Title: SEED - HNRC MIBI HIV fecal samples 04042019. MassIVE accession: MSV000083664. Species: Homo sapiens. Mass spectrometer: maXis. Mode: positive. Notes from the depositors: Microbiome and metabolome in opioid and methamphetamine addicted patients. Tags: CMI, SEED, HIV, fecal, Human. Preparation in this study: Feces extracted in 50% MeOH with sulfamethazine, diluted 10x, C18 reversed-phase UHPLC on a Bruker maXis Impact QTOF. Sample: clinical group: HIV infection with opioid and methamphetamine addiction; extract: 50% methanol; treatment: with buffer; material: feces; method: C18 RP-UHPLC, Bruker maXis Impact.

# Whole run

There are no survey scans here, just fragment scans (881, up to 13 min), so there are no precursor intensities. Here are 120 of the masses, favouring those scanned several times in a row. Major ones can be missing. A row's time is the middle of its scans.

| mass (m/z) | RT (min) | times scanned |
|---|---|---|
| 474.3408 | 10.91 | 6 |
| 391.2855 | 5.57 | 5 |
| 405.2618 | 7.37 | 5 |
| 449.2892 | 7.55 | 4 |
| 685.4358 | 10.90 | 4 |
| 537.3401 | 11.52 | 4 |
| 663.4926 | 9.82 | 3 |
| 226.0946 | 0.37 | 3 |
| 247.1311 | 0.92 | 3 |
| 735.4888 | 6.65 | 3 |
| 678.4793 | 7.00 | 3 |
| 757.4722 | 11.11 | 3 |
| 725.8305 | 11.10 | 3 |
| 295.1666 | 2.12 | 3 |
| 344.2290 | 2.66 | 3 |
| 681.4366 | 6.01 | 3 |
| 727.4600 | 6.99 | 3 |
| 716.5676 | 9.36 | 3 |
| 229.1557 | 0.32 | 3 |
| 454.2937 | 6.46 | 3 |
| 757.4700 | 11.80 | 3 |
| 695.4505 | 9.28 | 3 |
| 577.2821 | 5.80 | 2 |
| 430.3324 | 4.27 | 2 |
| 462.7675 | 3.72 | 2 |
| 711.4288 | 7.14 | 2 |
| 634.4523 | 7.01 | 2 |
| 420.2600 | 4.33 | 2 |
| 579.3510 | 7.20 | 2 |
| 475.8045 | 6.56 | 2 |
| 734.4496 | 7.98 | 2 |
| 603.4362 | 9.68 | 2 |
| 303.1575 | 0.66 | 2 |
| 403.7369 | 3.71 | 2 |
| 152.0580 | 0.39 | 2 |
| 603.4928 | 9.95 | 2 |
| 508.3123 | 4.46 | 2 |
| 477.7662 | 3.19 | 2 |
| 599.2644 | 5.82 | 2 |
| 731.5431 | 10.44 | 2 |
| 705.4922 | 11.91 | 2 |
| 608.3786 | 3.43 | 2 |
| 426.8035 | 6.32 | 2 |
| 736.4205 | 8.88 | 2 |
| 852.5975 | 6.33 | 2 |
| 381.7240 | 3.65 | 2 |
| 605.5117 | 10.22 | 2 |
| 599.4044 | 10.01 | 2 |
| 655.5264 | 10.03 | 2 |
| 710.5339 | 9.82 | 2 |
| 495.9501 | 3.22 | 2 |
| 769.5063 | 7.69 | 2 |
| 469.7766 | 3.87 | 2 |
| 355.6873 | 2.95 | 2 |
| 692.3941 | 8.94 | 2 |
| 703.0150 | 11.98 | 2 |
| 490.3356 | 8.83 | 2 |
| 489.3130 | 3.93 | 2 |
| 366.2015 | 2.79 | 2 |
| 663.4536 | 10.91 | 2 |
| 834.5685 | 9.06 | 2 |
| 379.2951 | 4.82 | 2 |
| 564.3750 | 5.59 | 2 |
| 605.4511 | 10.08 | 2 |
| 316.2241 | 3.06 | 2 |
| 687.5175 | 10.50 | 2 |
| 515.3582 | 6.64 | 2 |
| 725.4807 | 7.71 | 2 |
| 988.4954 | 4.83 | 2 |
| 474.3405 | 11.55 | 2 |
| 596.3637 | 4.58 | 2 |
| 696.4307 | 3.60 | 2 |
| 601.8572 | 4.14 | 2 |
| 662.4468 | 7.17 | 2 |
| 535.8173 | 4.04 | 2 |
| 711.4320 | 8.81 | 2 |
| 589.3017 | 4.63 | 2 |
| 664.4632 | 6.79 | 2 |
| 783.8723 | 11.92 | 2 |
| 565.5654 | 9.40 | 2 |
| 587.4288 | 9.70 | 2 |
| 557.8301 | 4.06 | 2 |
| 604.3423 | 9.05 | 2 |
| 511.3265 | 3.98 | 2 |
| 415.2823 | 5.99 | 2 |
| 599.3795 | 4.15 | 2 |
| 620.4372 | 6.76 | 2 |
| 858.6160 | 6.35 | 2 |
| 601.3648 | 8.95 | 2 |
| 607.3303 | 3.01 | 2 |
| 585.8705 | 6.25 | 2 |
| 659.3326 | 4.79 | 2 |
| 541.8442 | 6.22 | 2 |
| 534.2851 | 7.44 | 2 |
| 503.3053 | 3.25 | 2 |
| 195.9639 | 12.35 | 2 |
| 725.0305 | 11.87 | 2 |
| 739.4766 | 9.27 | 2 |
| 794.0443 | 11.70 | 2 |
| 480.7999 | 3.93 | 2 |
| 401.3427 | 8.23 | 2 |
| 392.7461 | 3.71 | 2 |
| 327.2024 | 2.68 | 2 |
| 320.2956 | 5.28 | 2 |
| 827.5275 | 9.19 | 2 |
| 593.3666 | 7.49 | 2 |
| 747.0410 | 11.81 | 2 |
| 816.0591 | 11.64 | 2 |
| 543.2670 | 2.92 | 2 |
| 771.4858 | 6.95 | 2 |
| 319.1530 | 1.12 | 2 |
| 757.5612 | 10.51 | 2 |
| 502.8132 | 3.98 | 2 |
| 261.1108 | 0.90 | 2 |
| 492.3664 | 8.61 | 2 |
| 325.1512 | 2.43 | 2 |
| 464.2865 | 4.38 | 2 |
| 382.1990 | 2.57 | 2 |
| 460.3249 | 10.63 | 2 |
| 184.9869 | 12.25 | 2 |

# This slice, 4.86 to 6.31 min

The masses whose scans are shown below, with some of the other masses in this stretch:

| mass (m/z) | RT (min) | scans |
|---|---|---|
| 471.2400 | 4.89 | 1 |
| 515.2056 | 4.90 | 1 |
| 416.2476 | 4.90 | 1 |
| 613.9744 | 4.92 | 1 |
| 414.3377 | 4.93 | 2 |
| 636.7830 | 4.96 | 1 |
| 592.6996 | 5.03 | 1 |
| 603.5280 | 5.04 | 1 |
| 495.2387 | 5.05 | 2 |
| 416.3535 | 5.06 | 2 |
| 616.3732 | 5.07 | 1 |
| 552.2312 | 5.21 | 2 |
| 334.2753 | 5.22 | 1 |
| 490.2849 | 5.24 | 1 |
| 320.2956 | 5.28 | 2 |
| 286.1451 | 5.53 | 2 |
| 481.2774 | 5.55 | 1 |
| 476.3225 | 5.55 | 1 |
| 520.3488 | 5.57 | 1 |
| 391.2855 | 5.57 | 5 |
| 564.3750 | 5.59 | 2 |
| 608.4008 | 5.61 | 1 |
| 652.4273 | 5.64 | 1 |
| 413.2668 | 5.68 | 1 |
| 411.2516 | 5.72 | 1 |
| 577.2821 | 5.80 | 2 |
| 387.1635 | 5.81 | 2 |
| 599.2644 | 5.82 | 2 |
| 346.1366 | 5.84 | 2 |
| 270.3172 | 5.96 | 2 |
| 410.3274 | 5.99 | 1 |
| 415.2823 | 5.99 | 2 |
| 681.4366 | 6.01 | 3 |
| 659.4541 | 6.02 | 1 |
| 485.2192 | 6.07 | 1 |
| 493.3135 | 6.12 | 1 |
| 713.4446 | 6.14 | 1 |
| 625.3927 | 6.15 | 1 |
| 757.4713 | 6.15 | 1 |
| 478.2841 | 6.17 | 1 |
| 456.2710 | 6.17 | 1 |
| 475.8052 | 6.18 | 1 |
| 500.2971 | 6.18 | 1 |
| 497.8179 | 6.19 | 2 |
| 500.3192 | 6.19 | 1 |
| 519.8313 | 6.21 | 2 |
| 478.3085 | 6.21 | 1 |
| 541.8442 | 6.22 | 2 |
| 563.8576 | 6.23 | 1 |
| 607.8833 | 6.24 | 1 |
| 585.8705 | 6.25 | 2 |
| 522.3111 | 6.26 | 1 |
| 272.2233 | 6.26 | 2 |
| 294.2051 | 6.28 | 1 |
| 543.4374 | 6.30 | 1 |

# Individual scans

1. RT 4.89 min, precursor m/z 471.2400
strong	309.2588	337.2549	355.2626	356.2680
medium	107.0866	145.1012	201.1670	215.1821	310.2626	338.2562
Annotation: Ion C24H39O7S+, likely [M+H]+ of C24H38O7S; structure open.

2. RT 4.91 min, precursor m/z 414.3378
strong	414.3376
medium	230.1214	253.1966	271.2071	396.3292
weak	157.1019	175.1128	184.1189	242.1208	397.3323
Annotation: C27H43NO2, [M+H]+: Solasodine or an isomer (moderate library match). CC1CCC2(NC1)OC1CC3C4CC=C5CC(O)CCC5(C)C4CCC3(C)C1C2C.
Fragment ions:
- 157.1019 C12H13+
- 175.1128 C12H15O+
- 253.1966 C19H25+
- 271.2071 C19H27O+
- 396.3292 C27H42NO+ loss of H2O
- 414.3376 precursor

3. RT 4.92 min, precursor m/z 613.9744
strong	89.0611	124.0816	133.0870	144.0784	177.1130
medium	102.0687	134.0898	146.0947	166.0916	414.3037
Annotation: By mass alone: 89.0611 C4H9O2+. Possible markers: 89.0611 (polyethylene glycol unit). No confident formula. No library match.

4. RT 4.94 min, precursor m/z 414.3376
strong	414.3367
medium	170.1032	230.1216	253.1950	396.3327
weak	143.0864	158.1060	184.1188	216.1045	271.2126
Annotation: Ion C27H44NO2+, likely [M+H]+ of C27H43NO2; structure open.

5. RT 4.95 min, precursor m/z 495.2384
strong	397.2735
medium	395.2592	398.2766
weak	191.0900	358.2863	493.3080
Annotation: Ion C24H40NaO7S+, likely [M+Na]+ of C24H40O7S; structure open. Estimated probability 0.94. Class: Steroids and steroid derivatives.
Chance of each structure for C24H40O7S [M+Na]+:
- CC(CCC(=O)O)C1CCC2C3CCC4CC(OS(=O)(=O)O)CCC4(C)C3CC(O)C12C 10%
- deoxycholic acid 12-sulfate, CC(CCC(=O)O)C1CCC2C3CCC4CC(O)CCC4(C)C3CC(OS(=O)(=O)O)C12C 5%
- Ursodeoxycholic acid 3-sulfate, CC(CCC(=O)O)C1CCC2C3C(O)CC4CC(OS(=O)(=O)O)CCC4(C)C3CCC12C 4%
- none of these 81%
Fragment ions:
- 397.2735 C24H38NaO3+ loss of H2O4S

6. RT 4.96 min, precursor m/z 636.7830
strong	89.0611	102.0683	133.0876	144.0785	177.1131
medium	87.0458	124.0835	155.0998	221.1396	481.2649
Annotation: By mass alone: 89.0611 C4H9O2+, 87.0458 C4H7O2+. Possible markers: 89.0611 (polyethylene glycol unit). No confident formula. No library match.

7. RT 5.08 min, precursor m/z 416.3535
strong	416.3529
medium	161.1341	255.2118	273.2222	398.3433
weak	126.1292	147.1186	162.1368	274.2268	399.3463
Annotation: Tentative: Tomatidine (C27H45NO2, [M+H]+), CC1CCC2(NC1)OC1CC3C4CCC5CC(O)CCC5(C)C4CCC3(C)C1C2C, or a close isomer.
Fragment ions:
- 126.1292 C8H16N+
- 147.1186 C11H15+
- 161.1341 C12H17+
- 255.2118 C19H27+
- 273.2222 C19H29O+
- 398.3433 C27H44NO+ loss of H2O
- 416.3529 precursor

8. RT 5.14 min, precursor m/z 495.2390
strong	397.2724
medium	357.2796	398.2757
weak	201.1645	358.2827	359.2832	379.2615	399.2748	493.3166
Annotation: Ion C24H40NaO7S+, likely [M+Na]+ of C24H40O7S; structure open. Estimated probability 0.94. Class: Steroids and steroid derivatives.
Chance of each structure for C24H40O7S [M+Na]+:
- CC(CCC(=O)O)C1CCC2C3CCC4CC(OS(=O)(=O)O)CCC4(C)C3CC(O)C12C 10%
- deoxycholic acid 12-sulfate, CC(CCC(=O)O)C1CCC2C3CCC4CC(O)CCC4(C)C3CC(OS(=O)(=O)O)C12C 5%
- Ursodeoxycholic acid 3-sulfate, CC(CCC(=O)O)C1CCC2C3C(O)CC4CC(OS(=O)(=O)O)CCC4(C)C3CCC12C 4%
- none of these 81%
Fragment ions:
- 357.2796 C22H38NaO2+
- 359.2832 C20H39O5+
- 397.2724 C24H38NaO3+ loss of H2O4S

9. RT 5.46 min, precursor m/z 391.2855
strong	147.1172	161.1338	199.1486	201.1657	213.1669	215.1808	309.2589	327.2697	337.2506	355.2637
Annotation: 12-Ketolithocholic acid, C24H38O4, [M+H]+, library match (level 2). SMILES CC(CCC(=O)O)C1CCC2C3CCC4CC(O)CCC4(C)C3CC(=O)C12C Isomers are not excluded. Compound class: Lipids and lipid-like molecules > Steroids and steroid derivatives.
Fragment ions:
- 147.1172 C11H15+
- 161.1338 C12H17+
- 199.1486 C15H19+
- 201.1657 C15H21+
- 213.1669 C16H21+
- 215.1808 C16H23+
- 309.2589 C23H33+
- 327.2697 C23H35O+ loss of CH2O2 + H2O
- 355.2637 C24H35O2+ loss of 2 H2O

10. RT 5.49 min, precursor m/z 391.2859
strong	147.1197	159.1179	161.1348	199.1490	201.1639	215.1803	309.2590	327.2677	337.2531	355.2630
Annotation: Ion C24H39O4+, likely [M+H]+ of C24H38O4; structure open. Estimated probability 0.77. Class: Steroids and steroid derivatives.
Chance of each structure:
- CC(CCC(=O)O)C1CCC2C3CC(=O)C4CC(O)CCC4(C)C3CCC12C as [M+H]+ 16%
- 3beta,7beta-Dihydroxychol-5-en-24-oic Acid, CC(CCC(=O)O)C1CCC2C3C(O)C=C4CC(O)CCC4(C)C3CCC12C as [M+H]+ 6%
- Muricholic acid, CC(CCC(=O)O)C1CCC2C3C(O)C(O)C4CC(O)CCC4(C)C3CCC12C as [M+H-H2O]+ 4%
- 12alpha-hydroxy-3-oxo-5beta-cholan-24-oate, CC(CCC(=O)O)C1CCC2C3CCC4CC(=O)CCC4(C)C3CC(O)C12C as [M+H]+ 4%
- none of these 70%
Fragment ions:
- 159.1179 C12H15+
- 161.1348 C12H17+
- 199.1490 C15H19+
- 201.1639 C15H21+
- 215.1803 C16H23+
- 309.2590 C23H33+
- 327.2677 C23H35O+ loss of CH2O2 + H2O
- 337.2531 C24H33O+ loss of 3 H2O
- 355.2630 C24H35O2+ loss of 2 H2O

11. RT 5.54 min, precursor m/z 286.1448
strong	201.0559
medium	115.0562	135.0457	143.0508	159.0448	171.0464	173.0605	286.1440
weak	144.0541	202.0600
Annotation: [M+H]+ of Piperine (C17H19NO3); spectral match. O=C(C=CC=Cc1ccc2c(c1)OCO2)N1CCCCC1. Belongs to Alkaloids and derivatives.
Fragment ions:
- 115.0562 C9H7+
- 135.0457 C8H7O2+
- 143.0508 C10H7O+
- 159.0448 C10H7O2+
- 171.0464 C11H7O2+
- 173.0605 C11H9O2+ (*C=CC=Cc1ccc2c(c1)OCO2)
- 201.0559 C12H9O3+ (*C(=O)C=CC=Cc1ccc2c(c1)OCO2)
- 286.1440 precursor

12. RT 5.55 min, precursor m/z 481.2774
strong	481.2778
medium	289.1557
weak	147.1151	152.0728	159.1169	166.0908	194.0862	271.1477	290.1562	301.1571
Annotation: Composition C24H42NaO8+; not identified further. This ion alone may not settle the call.

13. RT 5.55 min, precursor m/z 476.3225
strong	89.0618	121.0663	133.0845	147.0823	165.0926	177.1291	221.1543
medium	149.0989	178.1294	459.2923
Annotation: Ion C24H46NO8+, likely [M+NH4]+ of C24H42O8; structure open. Estimated probability 0.98. Class: Benzene and substituted derivatives.
Chance of each structure for C24H42O8 [M+NH4]+:
- CC(C)(C)c1ccc(OCCOCCOCCOCCOCCOCCOCCO)cc1 (in silico) 20%
- none of these 80%
Fragment ions:
- 89.0618 C4H9O2+
- 121.0663 C8H9O+
- 147.0823 C10H11O+
- 165.0926 C10H13O2+
- 177.1291 C12H17O+
- 221.1543 C14H21O2+

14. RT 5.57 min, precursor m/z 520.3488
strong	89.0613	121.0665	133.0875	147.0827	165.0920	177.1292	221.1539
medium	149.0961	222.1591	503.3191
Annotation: Ion C26H50NO9+, likely [M+NH4]+ of C26H46O9; structure open. Estimated probability 0.90.
Chance of each structure for C26H46O9 [M+NH4]+:
- CC(C)(C)c1ccc(OCCOCCOCCOCCOCCOCCOCCOCCO)cc1 (in silico) 13%
- none of these 87%
Fragment ions:
- 89.0613 C4H9O2+
- 121.0665 C8H9O+
- 133.0875 C6H13O3+
- 147.0827 C10H11O+
- 149.0961 C10H13O+
- 165.0920 C10H13O2+
- 177.1292 C12H17O+
- 221.1539 C14H21O2+

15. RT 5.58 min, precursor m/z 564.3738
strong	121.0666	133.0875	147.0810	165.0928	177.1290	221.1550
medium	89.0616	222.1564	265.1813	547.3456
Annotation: Ion C28H54NO10+, likely [M+NH4]+ of C28H50O10; structure open. Estimated probability 0.97. Class: Benzene and substituted derivatives.
Chance of each structure for C28H50O10 [M+NH4]+:
- CC(C)(C)c1ccc(OCCOCCOCCOCCOCCOCCOCCOCCOCCO)cc1 (in silico) 19%
- none of these 81%
Fragment ions:
- 89.0616 C4H9O2+
- 121.0666 C8H9O+
- 133.0875 C6H13O3+
- 147.0810 C10H11O+
- 165.0928 C10H13O2+
- 177.1290 C12H17O+
- 221.1550 C14H21O2+
- 265.1813 C16H25O3+

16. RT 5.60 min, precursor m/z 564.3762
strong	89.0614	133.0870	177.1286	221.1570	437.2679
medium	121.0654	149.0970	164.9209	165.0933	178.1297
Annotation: Composition C28H54NO10+; not identified further. Estimated probability 0.98. Class: Benzene and substituted derivatives.
Fragment ions:
- 89.0614 C4H9O2+
- 121.0654 C8H9O+
- 133.0870 C6H13O3+
- 149.0970 C10H13O+
- 165.0933 C10H13O2+
- 177.1286 C12H17O+
- 221.1570 C14H21O2+

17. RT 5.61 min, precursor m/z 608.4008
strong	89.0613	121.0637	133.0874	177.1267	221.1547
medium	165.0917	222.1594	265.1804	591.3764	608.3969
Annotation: Ion C30H58NO11+, likely [M+NH4]+ of C30H54O11; structure open. Estimated probability 0.97. Class: Benzene and substituted derivatives.
Chance of each structure for C30H54O11 [M+NH4]+:
- CC(C)(C)c1ccc(OCCOCCOCCOCCOCCOCCOCCOCCOCCOCCO)cc1 (in silico) 20%
- CCCCc1ccc(OCCOCCOCCOCCOCCOCCOCCOCCOCCOCCO)cc1 6%
- none of these 74%
Fragment ions:
- 89.0613 C4H9O2+
- 133.0874 C6H13O3+
- 165.0917 C10H13O2+
- 221.1547 C14H21O2+
- 265.1804 C16H25O3+
- 591.3764 C30H55O11+ loss of NH3

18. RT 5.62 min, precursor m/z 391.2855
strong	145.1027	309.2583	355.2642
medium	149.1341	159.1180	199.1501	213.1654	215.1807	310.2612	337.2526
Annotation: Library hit: 12-Ketolithocholic acid; C24H38O4; [M+H]+; CC(CCC(=O)O)C1CCC2C3CCC4CC(O)CCC4(C)C3CC(=O)C12C. Compound class: Steroids and steroid derivatives.
Fragment ions:
- 145.1027 C11H13+
- 149.1341 C11H17+
- 159.1180 C12H15+
- 199.1501 C15H19+
- 213.1654 C16H21+
- 215.1807 C16H23+
- 309.2583 C23H33+
- 337.2526 C24H33O+ loss of 3 H2O
- 355.2642 C24H35O2+ loss of 2 H2O

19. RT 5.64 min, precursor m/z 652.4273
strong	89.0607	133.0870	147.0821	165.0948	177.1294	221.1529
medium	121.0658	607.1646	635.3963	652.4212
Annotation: Ion C32H62NO12+, likely [M+NH4]+ of C32H58O12; structure open. Estimated probability 0.89.
Chance of each structure for C32H58O12 [M+NH4]+:
- CC(C)(C)c1ccc(OCCOCCOCCOCCOCCOCCOCCOCCOCCOCCOCCO)cc1 (in silico) 22%
- none of these 78%
Fragment ions:
- 89.0607 C4H9O2+
- 121.0658 C8H9O+
- 133.0870 C6H13O3+
- 147.0821 C10H11O+
- 177.1294 C12H17O+

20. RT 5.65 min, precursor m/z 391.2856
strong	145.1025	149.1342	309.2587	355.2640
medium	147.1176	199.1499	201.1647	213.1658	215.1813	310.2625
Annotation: Level 2: 12-Ketolithocholic acid | C24H38O4 | [M+H]+ | CC(CCC(=O)O)C1CCC2C3CCC4CC(O)CCC4(C)C3CC(=O)C12C A positional isomer or stereoisomer could give the same spectrum. Compound class: Lipids and lipid-like molecules > Steroids and steroid derivatives.
Fragment ions:
- 145.1025 C11H13+
- 147.1176 C11H15+
- 149.1342 C11H17+
- 199.1499 C15H19+
- 201.1647 C15H21+
- 213.1658 C16H21+
- 215.1813 C16H23+
- 309.2587 C23H33+
- 355.2640 C24H35O2+ loss of 2 H2O

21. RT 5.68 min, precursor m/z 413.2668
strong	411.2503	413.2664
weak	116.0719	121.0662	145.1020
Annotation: Tentative composition C24H38NaO4+. A better scan would help confirm this.

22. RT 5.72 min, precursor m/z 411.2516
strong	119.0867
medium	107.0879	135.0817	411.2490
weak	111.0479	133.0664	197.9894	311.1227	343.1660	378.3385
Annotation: Tentatively 3,12-Diketocholanic acid, CC(CCC(=O)O)C1CCC2C3CCC4CC(=O)CCC4(C)C3CC(=O)C12C (C24H36O4, [M+Na]+). A better scan would help confirm this. Estimated probability 0.51.
Chance of each structure for C24H36O4 [M+Na]+:
- 3,12-Diketocholanic acid, CC(CCC(=O)O)C1CCC2C3CCC4CC(=O)CCC4(C)C3CC(=O)C12C 51%
- 3,7-Diketocholanic acid, CC(CCC(=O)O)C1CCC2C3C(=O)CC4CC(=O)CCC4(C)C3CCC12C 9%
- 3,6-Diketocholanic acid, CC(CCC(=O)O)C1CCC2C3CC(=O)C4CC(=O)CCC4(C)C3CCC12C 7%
- none of these 33%
Fragment ions:
- 119.0867 C9H11+
- 133.0664 C9H9O+
- 135.0817 C9H11O+
- 411.2490 precursor

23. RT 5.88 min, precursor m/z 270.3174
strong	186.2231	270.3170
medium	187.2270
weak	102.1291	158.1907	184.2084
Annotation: Composition C18H40N+; not identified further. Estimated probability 1.00. Class: Organonitrogen compounds.
Fragment ions:
- 102.1291 C6H16N+
- 158.1907 C10H24N+
- 184.2084 C12H26N+ loss of C6H14
- 186.2231 C12H28N+ loss of C6H12
- 270.3170 precursor

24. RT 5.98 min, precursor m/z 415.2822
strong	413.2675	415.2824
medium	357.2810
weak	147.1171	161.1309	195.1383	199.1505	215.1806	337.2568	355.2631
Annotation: Composition C24H40NaO4+; not identified further.

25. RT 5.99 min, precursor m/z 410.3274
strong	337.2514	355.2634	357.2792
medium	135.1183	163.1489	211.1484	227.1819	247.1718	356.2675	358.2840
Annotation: Likely Deoxycholic acid, CC(CCC(=O)O)C1CCC2C3CCC4CC(O)CCC4(C)C3CC(O)C12C or a close isomer (C24H40O4, [M+NH4]+).

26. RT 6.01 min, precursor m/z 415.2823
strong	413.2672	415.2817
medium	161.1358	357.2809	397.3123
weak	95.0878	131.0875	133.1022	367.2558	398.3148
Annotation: Appears at about the same time as scan 25, and together they fit one molecule, C24H40O4, as [M+NH4]+ there and [M+Na]+ here. So this ion is probably C24H40NaO4+.

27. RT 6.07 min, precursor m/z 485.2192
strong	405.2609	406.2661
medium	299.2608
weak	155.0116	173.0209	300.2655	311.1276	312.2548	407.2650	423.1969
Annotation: Tentative composition C22H38NaO8S+. Estimated probability 0.73.
Fragment ions:
- 299.2608 C18H35O3+
- 405.2609 C22H38NaO5+ loss of SO3

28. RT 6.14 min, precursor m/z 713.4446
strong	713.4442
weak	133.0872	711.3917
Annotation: Ion C36H66NaO12+, likely [M+Na]+ of C36H66O12; structure open. This ion alone may not settle the call. Estimated probability 0.85.
Fragment ions:
- 133.0872 C6H13O3+
- 713.4442 precursor

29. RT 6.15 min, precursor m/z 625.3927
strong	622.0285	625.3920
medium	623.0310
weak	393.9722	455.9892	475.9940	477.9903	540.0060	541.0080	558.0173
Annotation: Tentative composition C32H58NaO10+. This ion alone may not settle the call.

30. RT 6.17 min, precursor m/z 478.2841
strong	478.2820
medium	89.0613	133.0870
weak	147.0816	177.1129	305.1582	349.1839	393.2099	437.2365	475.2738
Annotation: By mass alone: 89.0613 C4H9O2+. Possible markers: 89.0613 (polyethylene glycol unit). No confident formula. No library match.

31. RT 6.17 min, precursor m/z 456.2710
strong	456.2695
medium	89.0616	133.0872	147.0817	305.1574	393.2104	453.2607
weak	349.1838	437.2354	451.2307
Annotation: By mass alone: 89.0616 C4H9O2+. Possible markers: 89.0616 (polyethylene glycol unit). No confident formula. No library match.

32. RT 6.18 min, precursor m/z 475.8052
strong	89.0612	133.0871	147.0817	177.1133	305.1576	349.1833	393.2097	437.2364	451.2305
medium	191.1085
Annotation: By mass alone: 89.0612 C4H9O2+. Possible markers: 89.0612 (polyethylene glycol unit). No confident formula. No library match.

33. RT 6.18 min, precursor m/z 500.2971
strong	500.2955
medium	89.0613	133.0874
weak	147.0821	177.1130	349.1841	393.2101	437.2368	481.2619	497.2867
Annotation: By mass alone: 89.0613 C4H9O2+. Possible markers: 89.0613 (polyethylene glycol unit). No confident formula. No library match.

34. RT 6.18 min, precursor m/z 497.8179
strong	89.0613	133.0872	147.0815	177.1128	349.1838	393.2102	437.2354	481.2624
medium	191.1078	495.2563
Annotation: By mass alone: 89.0613 C4H9O2+. Possible markers: 89.0613 (polyethylene glycol unit). No confident formula. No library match.

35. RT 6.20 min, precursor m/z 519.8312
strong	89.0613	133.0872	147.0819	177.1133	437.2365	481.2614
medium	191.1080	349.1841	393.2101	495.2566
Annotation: By mass alone: 89.0613 C4H9O2+. Possible markers: 89.0613 (polyethylene glycol unit). No confident formula. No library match.

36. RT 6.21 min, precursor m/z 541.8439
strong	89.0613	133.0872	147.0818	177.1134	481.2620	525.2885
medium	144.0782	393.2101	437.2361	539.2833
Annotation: By mass alone: 89.0613 C4H9O2+. Possible markers: 89.0613 (polyethylene glycol unit). No confident formula. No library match.

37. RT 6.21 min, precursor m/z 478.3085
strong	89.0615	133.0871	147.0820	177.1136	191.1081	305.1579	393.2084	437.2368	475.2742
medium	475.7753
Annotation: By mass alone: 89.0615 C4H9O2+. Possible markers: 89.0615 (polyethylene glycol unit). No confident formula. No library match.

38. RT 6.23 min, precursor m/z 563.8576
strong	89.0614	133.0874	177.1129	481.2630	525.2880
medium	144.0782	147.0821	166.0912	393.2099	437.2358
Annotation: By mass alone: 89.0614 C4H9O2+. Possible markers: 89.0614 (polyethylene glycol unit). No confident formula. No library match.

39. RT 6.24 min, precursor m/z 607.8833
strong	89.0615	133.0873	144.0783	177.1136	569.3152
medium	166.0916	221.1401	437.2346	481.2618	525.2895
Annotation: By mass alone: 89.0615 C4H9O2+. Possible markers: 89.0615 (polyethylene glycol unit). No confident formula. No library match.

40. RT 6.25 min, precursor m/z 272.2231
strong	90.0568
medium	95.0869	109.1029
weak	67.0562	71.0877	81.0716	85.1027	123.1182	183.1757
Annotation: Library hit: CCCCCCCCCCCC(=O)NC(C)C(=O)O; C15H29NO3; [M+H]+. Alternative with the same formula: N-Dodecanoyl-N-methylglycine.
Fragment ions:
- 81.0716 C6H9+
- 85.1027 C6H13+
- 90.0568 C3H8NO2+
- 95.0869 C7H11+
- 109.1029 C8H13+
- 123.1182 C9H15+
- 183.1757 C12H23O+ loss of C3H7NO2

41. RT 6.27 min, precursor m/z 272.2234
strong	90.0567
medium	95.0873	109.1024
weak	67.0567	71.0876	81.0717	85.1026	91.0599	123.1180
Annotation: Composition C15H30NO3+; not identified further. Estimated probability 1.00. Class: Carboxylic acids and derivatives.
Fragment ions:
- 71.0876 C5H11+
- 81.0717 C6H9+
- 85.1026 C6H13+
- 90.0567 C3H8NO2+
- 95.0873 C7H11+
- 109.1024 C8H13+

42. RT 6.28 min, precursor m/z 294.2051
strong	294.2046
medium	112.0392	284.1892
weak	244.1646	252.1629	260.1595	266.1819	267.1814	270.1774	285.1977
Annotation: Appears at about the same time as scan 40, and the two masses fit one molecule, C15H29NO3, as [M+H]+ there and [M+Na]+ here. Without that clue: [M+Na]+ of C15H29NO3; a weak lead is N-Dodecanoyl-N-methylglycine, CCCCCCCCCCCC(=O)N(C)CC(=O)O or something close to it.

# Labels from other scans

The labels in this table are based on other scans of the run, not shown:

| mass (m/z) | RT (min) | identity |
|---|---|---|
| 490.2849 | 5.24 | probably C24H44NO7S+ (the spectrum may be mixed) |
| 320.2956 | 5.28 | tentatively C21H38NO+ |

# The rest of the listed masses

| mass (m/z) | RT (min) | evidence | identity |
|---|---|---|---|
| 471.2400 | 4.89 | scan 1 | probably C24H38O7S [M+H]+ |
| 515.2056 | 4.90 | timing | probably [M+2Na-H]+ of the molecule that gives 471.2400 (C24H38O7S) |
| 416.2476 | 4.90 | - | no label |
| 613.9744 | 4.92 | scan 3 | no label |
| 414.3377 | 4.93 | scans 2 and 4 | tentatively Solasodine or an isomer, C27H43NO2 [M+H]+ |
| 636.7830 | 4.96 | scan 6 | no label |
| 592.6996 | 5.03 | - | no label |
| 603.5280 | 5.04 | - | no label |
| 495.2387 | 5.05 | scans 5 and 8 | probably C24H40O7S [M+Na]+ |
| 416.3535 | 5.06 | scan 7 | tentatively Tomatidine or an isomer, C27H45NO2 [M+H]+ |
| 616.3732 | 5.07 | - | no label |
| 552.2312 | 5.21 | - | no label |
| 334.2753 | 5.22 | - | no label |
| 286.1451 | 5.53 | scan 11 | putatively Piperine, C17H19NO3 [M+H]+ |
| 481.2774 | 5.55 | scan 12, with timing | probably [M+Na]+ of the molecule that gives 476.3225 (C24H42O8), in a PEG-type series, so probably a contaminant |
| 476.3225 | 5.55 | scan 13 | probably C24H42O8 [M+NH4]+, in a PEG-type series, so probably a contaminant |
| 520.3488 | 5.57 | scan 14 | probably C26H46O9 [M+NH4]+, in a PEG-type series, so probably a contaminant |
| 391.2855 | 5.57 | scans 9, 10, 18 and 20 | putatively 12-Ketolithocholic acid, C24H38O4 [M+H]+ |
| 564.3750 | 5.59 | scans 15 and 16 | probably C28H50O10 [M+NH4]+, in a PEG-type series, so probably a contaminant |
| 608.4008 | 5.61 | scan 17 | probably C30H54O11 [M+NH4]+, in a PEG-type series, so probably a contaminant |
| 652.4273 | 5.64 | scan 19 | probably C32H58O12 [M+NH4]+, in a PEG-type series, so probably a contaminant |
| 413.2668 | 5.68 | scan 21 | tentatively C24H38NaO4+ |
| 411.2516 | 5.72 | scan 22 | tentatively 3,12-Diketocholanic acid, C24H36O4 [M+Na]+ |
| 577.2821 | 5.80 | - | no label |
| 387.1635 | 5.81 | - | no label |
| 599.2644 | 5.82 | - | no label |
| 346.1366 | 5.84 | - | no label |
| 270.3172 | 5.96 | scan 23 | C18H40N+ |
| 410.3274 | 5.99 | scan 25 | likely Deoxycholic acid or an isomer, C24H40O4 [M+NH4]+ |
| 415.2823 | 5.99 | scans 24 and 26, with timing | probably [M+Na]+ of the molecule that gives 410.3274 (likely Deoxycholic acid or an isomer) |
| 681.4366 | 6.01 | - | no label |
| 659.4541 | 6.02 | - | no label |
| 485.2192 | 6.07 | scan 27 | tentatively C22H38NaO8S+ |
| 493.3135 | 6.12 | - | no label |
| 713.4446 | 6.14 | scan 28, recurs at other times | probably C36H66O12 [M+Na]+ (perhaps background, or a peak's tail) |
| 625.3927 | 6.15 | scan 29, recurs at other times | tentatively C32H58NaO10+ (perhaps background, or a peak's tail) |
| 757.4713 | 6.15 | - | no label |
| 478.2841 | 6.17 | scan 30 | no label |
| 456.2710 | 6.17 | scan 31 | no label |
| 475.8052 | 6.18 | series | likely a PEG-type polymer or detergent, one of a series 44.026 Da apart in neutral mass |
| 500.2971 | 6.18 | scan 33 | no label |
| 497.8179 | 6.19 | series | likely a PEG-type polymer or detergent, one of a series 44.026 Da apart in neutral mass |
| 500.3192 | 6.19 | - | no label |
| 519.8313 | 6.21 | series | likely a PEG-type polymer or detergent, one of a series 44.026 Da apart in neutral mass |
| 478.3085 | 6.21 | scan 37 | no label |
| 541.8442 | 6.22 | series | likely a PEG-type polymer or detergent, one of a series 44.026 Da apart in neutral mass |
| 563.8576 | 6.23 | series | likely a PEG-type polymer or detergent, one of a series 44.026 Da apart in neutral mass |
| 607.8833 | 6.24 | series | likely a PEG-type polymer or detergent, one of a series 44.026 Da apart in neutral mass |
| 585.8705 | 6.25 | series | likely a PEG-type polymer or detergent, one of a series 44.026 Da apart in neutral mass |
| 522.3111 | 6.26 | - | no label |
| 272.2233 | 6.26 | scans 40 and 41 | putatively CCCCCCCCCCCC(=O)NC(C)C(=O)O or an isomer, C15H29NO3 [M+H]+ |
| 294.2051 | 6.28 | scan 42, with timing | tentatively N-Dodecanoyl-N-methylglycine or an isomer, C15H29NO3 [M+Na]+, usually a lab contaminant, though it may just be [M+Na]+ of the molecule that gives 272.2233 (putatively CCCCCCCCCCCC(=O)NC(C)C(=O)O or an isomer) |
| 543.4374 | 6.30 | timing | probably [2M+H]+ of the molecule that gives 272.2233 (putatively CCCCCCCCCCCC(=O)NC(C)C(=O)O or an isomer) |

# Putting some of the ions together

- At 4.89 min, 2 masses probably come from one molecule, C24H38O7S: 471.2400 [M+H]+ and 515.2056 [M+2Na-H]+.
- At 5.55 min, 2 masses probably come from one molecule, C24H42O8, in a PEG-type series, so probably a contaminant: 476.3225 [M+NH4]+ and 481.2774 [M+Na]+.
- At 5.99 min, 2 masses probably come from one molecule, likely Deoxycholic acid or an isomer (C24H40O4): 410.3274 [M+NH4]+ and 415.2823 [M+Na]+.
- At 6.26 min, 2 masses probably come from one molecule, putatively CCCCCCCCCCCC(=O)NC(C)C(=O)O or an isomer (C15H29NO3): 272.2233 [M+H]+ and 543.4374 [2M+H]+.